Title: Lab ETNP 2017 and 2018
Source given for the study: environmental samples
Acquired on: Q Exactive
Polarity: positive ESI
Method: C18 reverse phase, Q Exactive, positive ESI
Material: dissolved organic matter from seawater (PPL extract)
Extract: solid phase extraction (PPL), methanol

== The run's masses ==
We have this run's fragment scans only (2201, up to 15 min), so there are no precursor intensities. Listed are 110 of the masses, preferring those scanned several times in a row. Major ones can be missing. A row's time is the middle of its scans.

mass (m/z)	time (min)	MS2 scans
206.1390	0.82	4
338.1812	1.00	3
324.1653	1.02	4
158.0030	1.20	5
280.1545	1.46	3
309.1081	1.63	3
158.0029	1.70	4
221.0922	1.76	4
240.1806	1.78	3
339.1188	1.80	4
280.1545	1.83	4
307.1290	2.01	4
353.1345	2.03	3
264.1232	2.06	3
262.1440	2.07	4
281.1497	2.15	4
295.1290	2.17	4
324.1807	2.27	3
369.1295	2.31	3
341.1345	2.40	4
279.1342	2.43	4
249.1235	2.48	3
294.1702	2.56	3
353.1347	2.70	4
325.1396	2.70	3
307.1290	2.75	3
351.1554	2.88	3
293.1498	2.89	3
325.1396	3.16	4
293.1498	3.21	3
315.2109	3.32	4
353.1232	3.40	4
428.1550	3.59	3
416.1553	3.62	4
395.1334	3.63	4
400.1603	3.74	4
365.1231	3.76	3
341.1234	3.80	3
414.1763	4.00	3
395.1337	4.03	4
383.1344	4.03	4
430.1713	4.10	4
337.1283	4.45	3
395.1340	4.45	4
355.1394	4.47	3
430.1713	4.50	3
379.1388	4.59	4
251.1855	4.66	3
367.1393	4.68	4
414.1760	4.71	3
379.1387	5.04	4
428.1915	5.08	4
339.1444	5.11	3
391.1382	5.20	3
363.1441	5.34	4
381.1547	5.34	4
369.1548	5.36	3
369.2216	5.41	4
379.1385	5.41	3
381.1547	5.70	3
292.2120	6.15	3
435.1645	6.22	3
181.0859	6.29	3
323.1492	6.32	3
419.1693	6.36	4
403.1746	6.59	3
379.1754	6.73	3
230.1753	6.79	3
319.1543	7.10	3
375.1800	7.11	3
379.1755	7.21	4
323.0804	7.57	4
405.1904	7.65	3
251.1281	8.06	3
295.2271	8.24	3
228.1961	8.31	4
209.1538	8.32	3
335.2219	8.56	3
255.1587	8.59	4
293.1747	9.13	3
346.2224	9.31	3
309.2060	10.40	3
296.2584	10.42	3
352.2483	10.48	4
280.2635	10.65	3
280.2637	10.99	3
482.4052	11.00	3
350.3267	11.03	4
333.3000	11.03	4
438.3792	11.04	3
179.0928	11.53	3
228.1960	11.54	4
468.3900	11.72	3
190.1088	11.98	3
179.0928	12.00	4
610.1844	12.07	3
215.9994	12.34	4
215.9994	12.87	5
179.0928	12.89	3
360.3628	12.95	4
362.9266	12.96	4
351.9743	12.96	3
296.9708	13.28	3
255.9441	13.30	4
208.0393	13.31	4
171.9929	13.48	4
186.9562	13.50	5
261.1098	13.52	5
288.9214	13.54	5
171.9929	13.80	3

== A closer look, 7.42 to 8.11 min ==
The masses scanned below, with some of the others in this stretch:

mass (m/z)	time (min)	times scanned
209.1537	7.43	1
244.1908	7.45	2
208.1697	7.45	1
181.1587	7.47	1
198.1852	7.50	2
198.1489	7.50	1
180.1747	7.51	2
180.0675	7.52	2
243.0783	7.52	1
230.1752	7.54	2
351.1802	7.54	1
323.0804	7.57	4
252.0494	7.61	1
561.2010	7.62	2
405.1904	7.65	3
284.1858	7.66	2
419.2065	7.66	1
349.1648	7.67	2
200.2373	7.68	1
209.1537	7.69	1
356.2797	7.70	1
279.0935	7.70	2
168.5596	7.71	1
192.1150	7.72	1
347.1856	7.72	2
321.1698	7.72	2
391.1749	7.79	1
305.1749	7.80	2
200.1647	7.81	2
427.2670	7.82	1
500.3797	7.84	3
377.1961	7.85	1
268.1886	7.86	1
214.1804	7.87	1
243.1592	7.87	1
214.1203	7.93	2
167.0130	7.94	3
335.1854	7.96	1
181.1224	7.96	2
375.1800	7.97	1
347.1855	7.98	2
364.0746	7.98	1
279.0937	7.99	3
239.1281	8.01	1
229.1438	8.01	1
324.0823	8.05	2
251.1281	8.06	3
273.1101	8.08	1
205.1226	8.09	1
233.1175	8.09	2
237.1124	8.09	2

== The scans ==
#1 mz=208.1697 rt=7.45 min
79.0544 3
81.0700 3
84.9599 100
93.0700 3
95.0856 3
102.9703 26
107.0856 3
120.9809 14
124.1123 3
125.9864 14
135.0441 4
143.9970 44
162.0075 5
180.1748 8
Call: Composition C13H22NO+; not identified further. This ion alone may not settle the call. Some main peaks are unassigned, so the spectrum may be mixed.

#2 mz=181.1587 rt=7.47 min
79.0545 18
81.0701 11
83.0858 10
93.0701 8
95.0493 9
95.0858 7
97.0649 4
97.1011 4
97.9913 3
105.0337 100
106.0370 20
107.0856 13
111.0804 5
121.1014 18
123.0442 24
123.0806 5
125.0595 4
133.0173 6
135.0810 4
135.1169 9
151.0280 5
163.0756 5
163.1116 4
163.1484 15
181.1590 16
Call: Composition C12H21O+; not identified further. Some main peaks are unassigned, so the spectrum may be mixed.

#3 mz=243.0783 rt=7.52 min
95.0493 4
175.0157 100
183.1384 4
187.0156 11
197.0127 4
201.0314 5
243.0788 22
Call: C11H16O4P+; most likely C11H15O4P as [M+H]+. No structure assigned. (p = 0.75).
Structure candidates for C11H15O4P [M+H]+, most likely first: CC1(C)COP(=O)(Oc2ccccc2)OC1: 0.52 | none of these: 0.48
Assigned peaks: m/z 243.0788 C11H16O4P+ (precursor) | m/z 201.0314 C8H10O4P+ | m/z 187.0156 C7H8O4P+ | m/z 175.0157 C6H8O4P+

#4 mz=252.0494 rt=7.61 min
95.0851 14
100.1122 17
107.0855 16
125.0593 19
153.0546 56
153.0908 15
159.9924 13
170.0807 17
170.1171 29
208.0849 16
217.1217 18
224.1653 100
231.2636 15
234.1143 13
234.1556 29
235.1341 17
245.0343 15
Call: Low-mass fragments fit 153.0546 C8H9O3+, 125.0593 C7H9O2+.

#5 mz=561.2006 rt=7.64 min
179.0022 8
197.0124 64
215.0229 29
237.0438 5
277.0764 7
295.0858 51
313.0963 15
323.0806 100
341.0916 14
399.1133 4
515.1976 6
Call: Formula only (level 4): C24H26F2N8O6, [M+H]+.
Assigned peaks: m/z 515.1976 C23H25F2N8O4+

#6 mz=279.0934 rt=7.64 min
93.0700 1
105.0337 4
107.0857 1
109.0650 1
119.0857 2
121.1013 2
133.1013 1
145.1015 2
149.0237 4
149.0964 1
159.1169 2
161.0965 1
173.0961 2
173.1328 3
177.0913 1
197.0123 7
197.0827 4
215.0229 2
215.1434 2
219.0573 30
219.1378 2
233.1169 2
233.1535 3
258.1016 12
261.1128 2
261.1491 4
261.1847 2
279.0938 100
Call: Ion formula probably C18H16OP+. This scan alone may not settle the call.

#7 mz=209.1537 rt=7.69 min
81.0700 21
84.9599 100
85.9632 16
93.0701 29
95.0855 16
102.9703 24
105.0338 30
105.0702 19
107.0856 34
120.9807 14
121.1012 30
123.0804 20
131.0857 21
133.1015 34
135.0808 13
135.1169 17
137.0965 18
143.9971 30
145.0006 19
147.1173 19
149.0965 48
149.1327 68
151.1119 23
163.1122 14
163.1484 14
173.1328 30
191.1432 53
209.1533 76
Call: Composition C13H21O2+; not identified further. (p = 1.00).
Assigned peaks: m/z 209.1533 C13H21O2+ (precursor) | m/z 191.1432 C13H19O+ | m/z 173.1328 C13H17+ | m/z 163.1484 C12H19+ | m/z 163.1122 C11H15O+ | m/z 151.1119 C10H15O+ | m/z 149.1327 C11H17+ | m/z 149.0965 C10H13O+ | m/z 147.1173 C11H15+ | m/z 137.0965 C9H13O+ | m/z 135.1169 C10H15+ | m/z 135.0808 C9H11O+ | m/z 133.1015 C10H13+ | m/z 131.0857 C10H11+ | m/z 123.0804 C8H11O+ | m/z 121.1012 C9H13+ | m/z 107.0856 C8H11+ | m/z 105.0702 C8H9+ | m/z 105.0338 C7H5O+ | m/z 95.0855 C7H11+ | m/z 93.0701 C7H9+ | m/z 81.0700 C6H9+

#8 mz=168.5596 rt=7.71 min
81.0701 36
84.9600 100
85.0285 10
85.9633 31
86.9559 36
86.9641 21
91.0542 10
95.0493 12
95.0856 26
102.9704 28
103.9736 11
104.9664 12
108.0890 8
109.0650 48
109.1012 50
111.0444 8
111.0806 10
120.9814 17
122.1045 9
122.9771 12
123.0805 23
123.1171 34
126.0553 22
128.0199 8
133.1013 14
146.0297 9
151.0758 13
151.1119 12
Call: Reads as inorganic or metal-containing ion. This scan alone may not settle the call. (p = 0.78)

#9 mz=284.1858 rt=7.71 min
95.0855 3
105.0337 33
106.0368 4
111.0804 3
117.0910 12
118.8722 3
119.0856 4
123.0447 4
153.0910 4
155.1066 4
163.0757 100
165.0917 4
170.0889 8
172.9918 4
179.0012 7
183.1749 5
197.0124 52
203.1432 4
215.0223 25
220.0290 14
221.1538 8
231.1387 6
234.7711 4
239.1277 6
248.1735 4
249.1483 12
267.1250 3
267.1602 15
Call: C15H26NO4+; most likely C15H22O4 as [M+NH4]+. No structure assigned. Some main peaks are unassigned, so the spectrum may be mixed.

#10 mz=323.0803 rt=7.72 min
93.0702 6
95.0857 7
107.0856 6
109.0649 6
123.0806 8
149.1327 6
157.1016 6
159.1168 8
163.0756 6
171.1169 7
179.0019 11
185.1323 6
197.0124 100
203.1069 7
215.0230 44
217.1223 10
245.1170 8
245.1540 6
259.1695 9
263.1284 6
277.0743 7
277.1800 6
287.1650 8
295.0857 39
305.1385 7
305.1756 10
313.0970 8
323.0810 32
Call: Reads as metal adduct ion. This scan alone may not settle the call. (p = 0.69)

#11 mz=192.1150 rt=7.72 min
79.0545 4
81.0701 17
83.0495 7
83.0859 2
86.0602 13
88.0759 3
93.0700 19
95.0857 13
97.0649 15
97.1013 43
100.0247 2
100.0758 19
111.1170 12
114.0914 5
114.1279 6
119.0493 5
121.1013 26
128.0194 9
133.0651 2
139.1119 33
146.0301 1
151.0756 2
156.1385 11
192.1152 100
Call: C9H19ClNO+; most likely C9H18ClNO as [M+H]+. No structure assigned. (p = 0.78).
Structure candidates for C9H18ClNO [M+H]+, most likely first: 9-chlorononanamide, NC(=O)CCCCCCCCCl: 0.44 | none of these: 0.56
Assigned peaks: m/z 192.1152 C9H19ClNO+ (precursor) | m/z 156.1385 C9H18NO+ | m/z 114.1279 C7H16N+ | m/z 114.0914 C6H12NO+ | m/z 111.1170 C8H15+ | m/z 100.0758 C5H10NO+ | m/z 97.1013 C7H13+ | m/z 97.0649 C6H9O+ | m/z 95.0857 C7H11+ | m/z 93.0700 C7H9+ | m/z 88.0759 C4H10NO+ | m/z 86.0602 C4H8NO+ | m/z 83.0495 C5H7O+ | m/z 81.0701 C6H9+ | m/z 79.0545 C6H7+

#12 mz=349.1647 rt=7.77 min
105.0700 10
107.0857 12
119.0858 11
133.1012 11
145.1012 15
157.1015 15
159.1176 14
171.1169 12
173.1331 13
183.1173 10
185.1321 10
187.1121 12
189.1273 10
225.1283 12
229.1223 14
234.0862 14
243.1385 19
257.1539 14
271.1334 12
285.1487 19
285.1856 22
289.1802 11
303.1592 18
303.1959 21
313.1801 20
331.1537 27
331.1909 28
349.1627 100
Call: Composition C19H25O6+; not identified further. (p = 1.00).
Assigned peaks: m/z 349.1627 C19H25O6+ (precursor) | m/z 331.1537 C19H23O5+ | m/z 303.1592 C18H23O4+ | m/z 285.1487 C18H21O3+ | m/z 271.1334 C17H19O3+ | m/z 257.1539 C17H21O2+ | m/z 243.1385 C16H19O2+ | m/z 229.1223 C15H17O2+ | m/z 225.1283 C16H17O+ | m/z 189.1273 C13H17O+ | m/z 187.1121 C13H15O+ | m/z 185.1321 C14H17+ | m/z 183.1173 C14H15+ | m/z 173.1331 C13H17+ | m/z 171.1169 C13H15+ | m/z 159.1176 C12H15+ | m/z 157.1015 C12H13+ | m/z 145.1012 C11H13+ | m/z 133.1012 C10H13+ | m/z 119.0858 C9H11+ | m/z 107.0857 C8H11+ | m/z 105.0700 C8H9+

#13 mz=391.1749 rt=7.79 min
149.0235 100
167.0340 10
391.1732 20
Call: C21H27O7+; most likely C21H26O7 as [M+H]+. No structure assigned. This scan alone may not settle the call. (p = 0.79).
Structure candidates for C21H26O7 [M+H]+, most likely first: Salvinorin B, COC(=O)C1CC(O)C(=O)C2C1(C)CCC1C(=O)OC(c3ccoc3)CC12C: 0.35 | none of these: 0.65
Assigned peaks: m/z 391.1732 C21H27O7+ (precursor) | m/z 167.0340 C8H7O4+ | m/z 149.0235 C8H5O3+

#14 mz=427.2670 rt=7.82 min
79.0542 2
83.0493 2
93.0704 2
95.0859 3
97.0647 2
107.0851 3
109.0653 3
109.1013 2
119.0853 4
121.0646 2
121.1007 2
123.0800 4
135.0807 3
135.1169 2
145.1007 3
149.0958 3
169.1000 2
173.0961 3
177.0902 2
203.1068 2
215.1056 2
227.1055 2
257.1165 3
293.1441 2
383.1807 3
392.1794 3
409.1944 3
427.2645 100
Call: C21H40NaO7+; most likely C21H40O7 as [M+Na]+. No structure assigned. This ion alone may not settle the call. (p = 0.82).
Assigned peaks: m/z 427.2645 C21H40NaO7+ (precursor) | m/z 203.1068 C13H15O2+ | m/z 177.0902 C11H13O2+ | m/z 173.0961 C12H13O+ | m/z 149.0958 C10H13O+ | m/z 145.1007 C11H13+ | m/z 135.1169 C10H15+ | m/z 135.0807 C9H11O+ | m/z 123.0800 C8H11O+ | m/z 121.1007 C9H13+ | m/z 121.0646 C8H9O+ | m/z 119.0853 C9H11+ | m/z 109.1013 C8H13+ | m/z 109.0653 C7H9O+ | m/z 107.0851 C8H11+ | m/z 97.0647 C6H9O+ | m/z 95.0859 C7H11+ | m/z 93.0704 C7H9+ | m/z 83.0493 C5H7O+ | m/z 79.0542 C6H7+

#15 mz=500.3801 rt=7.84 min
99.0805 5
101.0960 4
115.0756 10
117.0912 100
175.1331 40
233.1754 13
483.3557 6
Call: Likely PPG (8), CC(O)COC(C)COC(C)COC(C)COC(C)COC(C)COC(C)COC(C)CO (C24H50O9, [M+NH4]+). (p = 0.77).
Structure candidates for C24H50O9 [M+NH4]+, most likely first: PPG (8), CC(O)COC(C)COC(C)COC(C)COC(C)COC(C)COC(C)COC(C)CO: 0.77 | OCCCOCCCOCCCOCCCOCCCOCCCOCCCOCCCO: 0.05 | CC(O)COC(C)COC(C)COC(C)COCC(C)OCC(C)OCC(C)OCC(C)O: 0.04 | none of these: 0.14
Assigned peaks: m/z 233.1754 C12H25O4+ | m/z 175.1331 C9H19O3+ | m/z 117.0912 C6H13O2+ | m/z 115.0756 C6H11O2+ | m/z 99.0805 C6H11O+

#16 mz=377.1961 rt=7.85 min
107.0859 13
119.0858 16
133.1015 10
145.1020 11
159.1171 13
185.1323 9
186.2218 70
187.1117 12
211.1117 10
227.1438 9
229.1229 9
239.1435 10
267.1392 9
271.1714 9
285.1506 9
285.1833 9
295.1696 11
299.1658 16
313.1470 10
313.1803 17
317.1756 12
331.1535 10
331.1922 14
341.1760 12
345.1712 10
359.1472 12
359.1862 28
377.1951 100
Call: C21H29O6+; most likely C21H28O6 as [M+H]+. No structure assigned. (p = 0.84).
Assigned peaks: m/z 377.1951 C21H29O6+ (precursor) | m/z 359.1862 C21H27O5+ | m/z 341.1760 C21H25O4+ | m/z 331.1535 C19H23O5+ | m/z 317.1756 C19H25O4+ | m/z 313.1803 C20H25O3+ | m/z 295.1696 C20H23O2+ | m/z 239.1435 C17H19O+ | m/z 229.1229 C15H17O2+ | m/z 227.1438 C16H19O+ | m/z 211.1117 C15H15O+ | m/z 187.1117 C13H15O+ | m/z 185.1323 C14H17+ | m/z 159.1171 C12H15+ | m/z 145.1020 C11H13+ | m/z 133.1015 C10H13+ | m/z 119.0858 C9H11+ | m/z 107.0859 C8H11+

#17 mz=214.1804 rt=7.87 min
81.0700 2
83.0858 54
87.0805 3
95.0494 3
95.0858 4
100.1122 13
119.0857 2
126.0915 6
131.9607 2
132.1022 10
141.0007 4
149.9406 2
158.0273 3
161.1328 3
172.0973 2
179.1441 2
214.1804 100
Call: C12H24NO2+; most likely C12H23NO2 as [M+H]+. No structure assigned. (p = 0.89).
Assigned peaks: m/z 214.1804 C12H24NO2+ (precursor) | m/z 161.1328 C12H17+ | m/z 132.1022 C6H14NO2+ | m/z 126.0915 C7H12NO+ | m/z 100.1122 C6H14N+ | m/z 95.0858 C7H11+ | m/z 95.0494 C6H7O+ | m/z 87.0805 C5H11O+ | m/z 83.0858 C6H11+ | m/z 81.0700 C6H9+

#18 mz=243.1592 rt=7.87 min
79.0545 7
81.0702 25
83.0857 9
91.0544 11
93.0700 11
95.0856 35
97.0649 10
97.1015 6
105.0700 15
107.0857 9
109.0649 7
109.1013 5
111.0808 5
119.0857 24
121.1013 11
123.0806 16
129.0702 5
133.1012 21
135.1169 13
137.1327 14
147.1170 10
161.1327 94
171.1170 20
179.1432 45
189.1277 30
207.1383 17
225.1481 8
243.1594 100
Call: C13H23O4+; most likely C13H22O4 as [M+H]+. No structure assigned. (p = 0.97). Class: Fatty Acyls.
Assigned peaks: m/z 243.1594 C13H23O4+ (precursor) | m/z 225.1481 C13H21O3+ | m/z 207.1383 C13H19O2+ | m/z 189.1277 C13H17O+ | m/z 179.1432 C12H19O+ | m/z 171.1170 C13H15+ | m/z 161.1327 C12H17+ | m/z 147.1170 C11H15+ | m/z 137.1327 C10H17+ | m/z 135.1169 C10H15+ | m/z 133.1012 C10H13+ | m/z 129.0702 C10H9+ | m/z 123.0806 C8H11O+ | m/z 121.1013 C9H13+ | m/z 119.0857 C9H11+ | m/z 111.0808 C7H11O+ | m/z 109.1013 C8H13+ | m/z 109.0649 C7H9O+ | m/z 107.0857 C8H11+ | m/z 105.0700 C8H9+ | m/z 97.1015 C7H13+ | m/z 97.0649 C6H9O+ | m/z 95.0856 C7H11+ | m/z 93.0700 C7H9+ | m/z 91.0544 C7H7+ | m/z 83.0857 C6H11+ | m/z 81.0702 C6H9+ | m/z 79.0545 C6H7+

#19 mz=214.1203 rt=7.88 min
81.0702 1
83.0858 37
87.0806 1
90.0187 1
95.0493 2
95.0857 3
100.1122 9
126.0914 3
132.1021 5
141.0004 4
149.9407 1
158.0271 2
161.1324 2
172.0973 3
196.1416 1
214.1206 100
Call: Likely DEET, CCN(CC)C(=O)c1cccc(C)c1 (C12H17NO, [M+Na]+). This ion alone may not settle the call. (p = 0.86).
Assigned peaks: m/z 214.1206 C12H17NNaO+ (precursor) | m/z 161.1324 C12H17+ | m/z 126.0914 C7H12NO+ | m/z 100.1122 C6H14N+ | m/z 95.0857 C7H11+ | m/z 95.0493 C6H7O+ | m/z 83.0858 C6H11+

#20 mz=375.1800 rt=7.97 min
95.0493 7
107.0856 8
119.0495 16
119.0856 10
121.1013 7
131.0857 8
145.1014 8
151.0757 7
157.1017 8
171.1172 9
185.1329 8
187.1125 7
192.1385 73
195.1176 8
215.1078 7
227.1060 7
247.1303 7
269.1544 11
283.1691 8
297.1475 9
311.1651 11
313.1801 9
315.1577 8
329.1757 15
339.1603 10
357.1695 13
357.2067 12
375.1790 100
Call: Ion formula probably C21H27O6+. (p = 0.65).
Assigned peaks: m/z 375.1790 C21H27O6+ (precursor) | m/z 357.1695 C21H25O5+ | m/z 329.1757 C20H25O4+ | m/z 313.1801 C20H25O3+ | m/z 311.1651 C20H23O3+ | m/z 283.1691 C19H23O2+ | m/z 269.1544 C18H21O2+ | m/z 227.1060 C15H15O2+ | m/z 215.1078 C14H15O2+ | m/z 195.1176 C15H15+ | m/z 187.1125 C13H15O+ | m/z 185.1329 C14H17+ | m/z 171.1172 C13H15+ | m/z 157.1017 C12H13+ | m/z 151.0757 C9H11O2+ | m/z 145.1014 C11H13+ | m/z 131.0857 C10H11+ | m/z 121.1013 C9H13+ | m/z 119.0856 C9H11+ | m/z 119.0495 C8H7O+ | m/z 107.0856 C8H11+ | m/z 95.0493 C6H7O+

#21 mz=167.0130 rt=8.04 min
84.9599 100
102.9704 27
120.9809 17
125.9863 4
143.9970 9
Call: Reads as inorganic or metal-containing ion. (p = 0.80)

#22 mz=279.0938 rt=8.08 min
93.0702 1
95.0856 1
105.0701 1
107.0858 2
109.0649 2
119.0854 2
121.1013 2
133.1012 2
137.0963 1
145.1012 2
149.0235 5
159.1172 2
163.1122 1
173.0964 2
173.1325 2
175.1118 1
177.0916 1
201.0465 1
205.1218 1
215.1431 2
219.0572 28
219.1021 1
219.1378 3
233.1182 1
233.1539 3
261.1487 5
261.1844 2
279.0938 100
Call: Composition C18H16OP+; not identified further.

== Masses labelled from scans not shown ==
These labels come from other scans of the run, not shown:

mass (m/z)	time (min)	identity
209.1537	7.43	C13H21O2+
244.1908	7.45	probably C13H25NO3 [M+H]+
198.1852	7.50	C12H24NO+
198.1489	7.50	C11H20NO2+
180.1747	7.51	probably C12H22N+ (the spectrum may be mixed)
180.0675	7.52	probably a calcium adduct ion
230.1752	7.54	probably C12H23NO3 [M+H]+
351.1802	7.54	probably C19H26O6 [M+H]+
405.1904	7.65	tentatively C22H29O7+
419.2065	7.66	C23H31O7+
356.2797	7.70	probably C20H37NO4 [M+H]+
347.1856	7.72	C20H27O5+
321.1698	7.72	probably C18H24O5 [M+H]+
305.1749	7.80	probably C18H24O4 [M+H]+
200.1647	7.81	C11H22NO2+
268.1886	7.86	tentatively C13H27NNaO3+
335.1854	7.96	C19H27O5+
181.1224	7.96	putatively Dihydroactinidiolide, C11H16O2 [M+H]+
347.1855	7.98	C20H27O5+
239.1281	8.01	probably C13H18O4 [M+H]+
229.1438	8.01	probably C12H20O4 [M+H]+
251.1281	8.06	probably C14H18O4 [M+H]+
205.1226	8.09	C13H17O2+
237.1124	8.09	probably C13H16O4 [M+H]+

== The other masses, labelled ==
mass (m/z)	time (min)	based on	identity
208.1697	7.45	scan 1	probably C13H22NO+ (the spectrum may be mixed)
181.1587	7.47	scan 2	probably C12H21O+ (the spectrum may be mixed)
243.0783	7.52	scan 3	probably C11H15O4P [M+H]+
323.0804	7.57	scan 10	probably a metal adduct ion
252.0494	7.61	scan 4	no label
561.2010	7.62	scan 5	probably C24H26F2N8O6 [M+H]+
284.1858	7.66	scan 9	probably C15H22O4 [M+NH4]+ (the spectrum may be mixed)
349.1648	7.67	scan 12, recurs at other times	C19H25O6+ (perhaps background, or a peak's tail)
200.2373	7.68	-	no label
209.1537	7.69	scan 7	C13H21O2+
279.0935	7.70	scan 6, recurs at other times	tentatively C18H16OP+ (perhaps background, or a peak's tail)
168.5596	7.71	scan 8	probably an inorganic or metal-containing ion
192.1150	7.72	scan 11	probably C9H18ClNO [M+H]+
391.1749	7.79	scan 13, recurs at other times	probably C21H26O7 [M+H]+ (perhaps background, or a peak's tail)
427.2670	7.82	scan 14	probably C21H40O7 [M+Na]+
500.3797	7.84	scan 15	likely PPG (8), C24H50O9 [M+NH4]+, usually a lab contaminant
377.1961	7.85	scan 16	probably C21H28O6 [M+H]+
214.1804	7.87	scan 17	probably C12H23NO2 [M+H]+
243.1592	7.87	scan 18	probably C13H22O4 [M+H]+
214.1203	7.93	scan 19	likely DEET, C12H17NO [M+Na]+
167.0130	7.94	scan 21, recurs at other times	probably an inorganic or metal-containing ion (perhaps background, or a peak's tail)
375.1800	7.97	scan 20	tentatively C21H27O6+
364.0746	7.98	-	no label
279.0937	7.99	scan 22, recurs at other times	probably C18H16OP+ (perhaps background, or a peak's tail)
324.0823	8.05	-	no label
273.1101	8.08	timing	probably [M+Na]+ of the molecule that gives 251.1281 (C14H18O4)
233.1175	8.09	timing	probably [M+H-H2O]+ of the molecule that gives 251.1281 (C14H18O4)

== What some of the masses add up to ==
- At 8.06 min, 3 masses probably come from one molecule, C14H18O4: 251.1281 [M+H]+, 273.1101 [M+Na]+ and 233.1175 [M+H-H2O]+.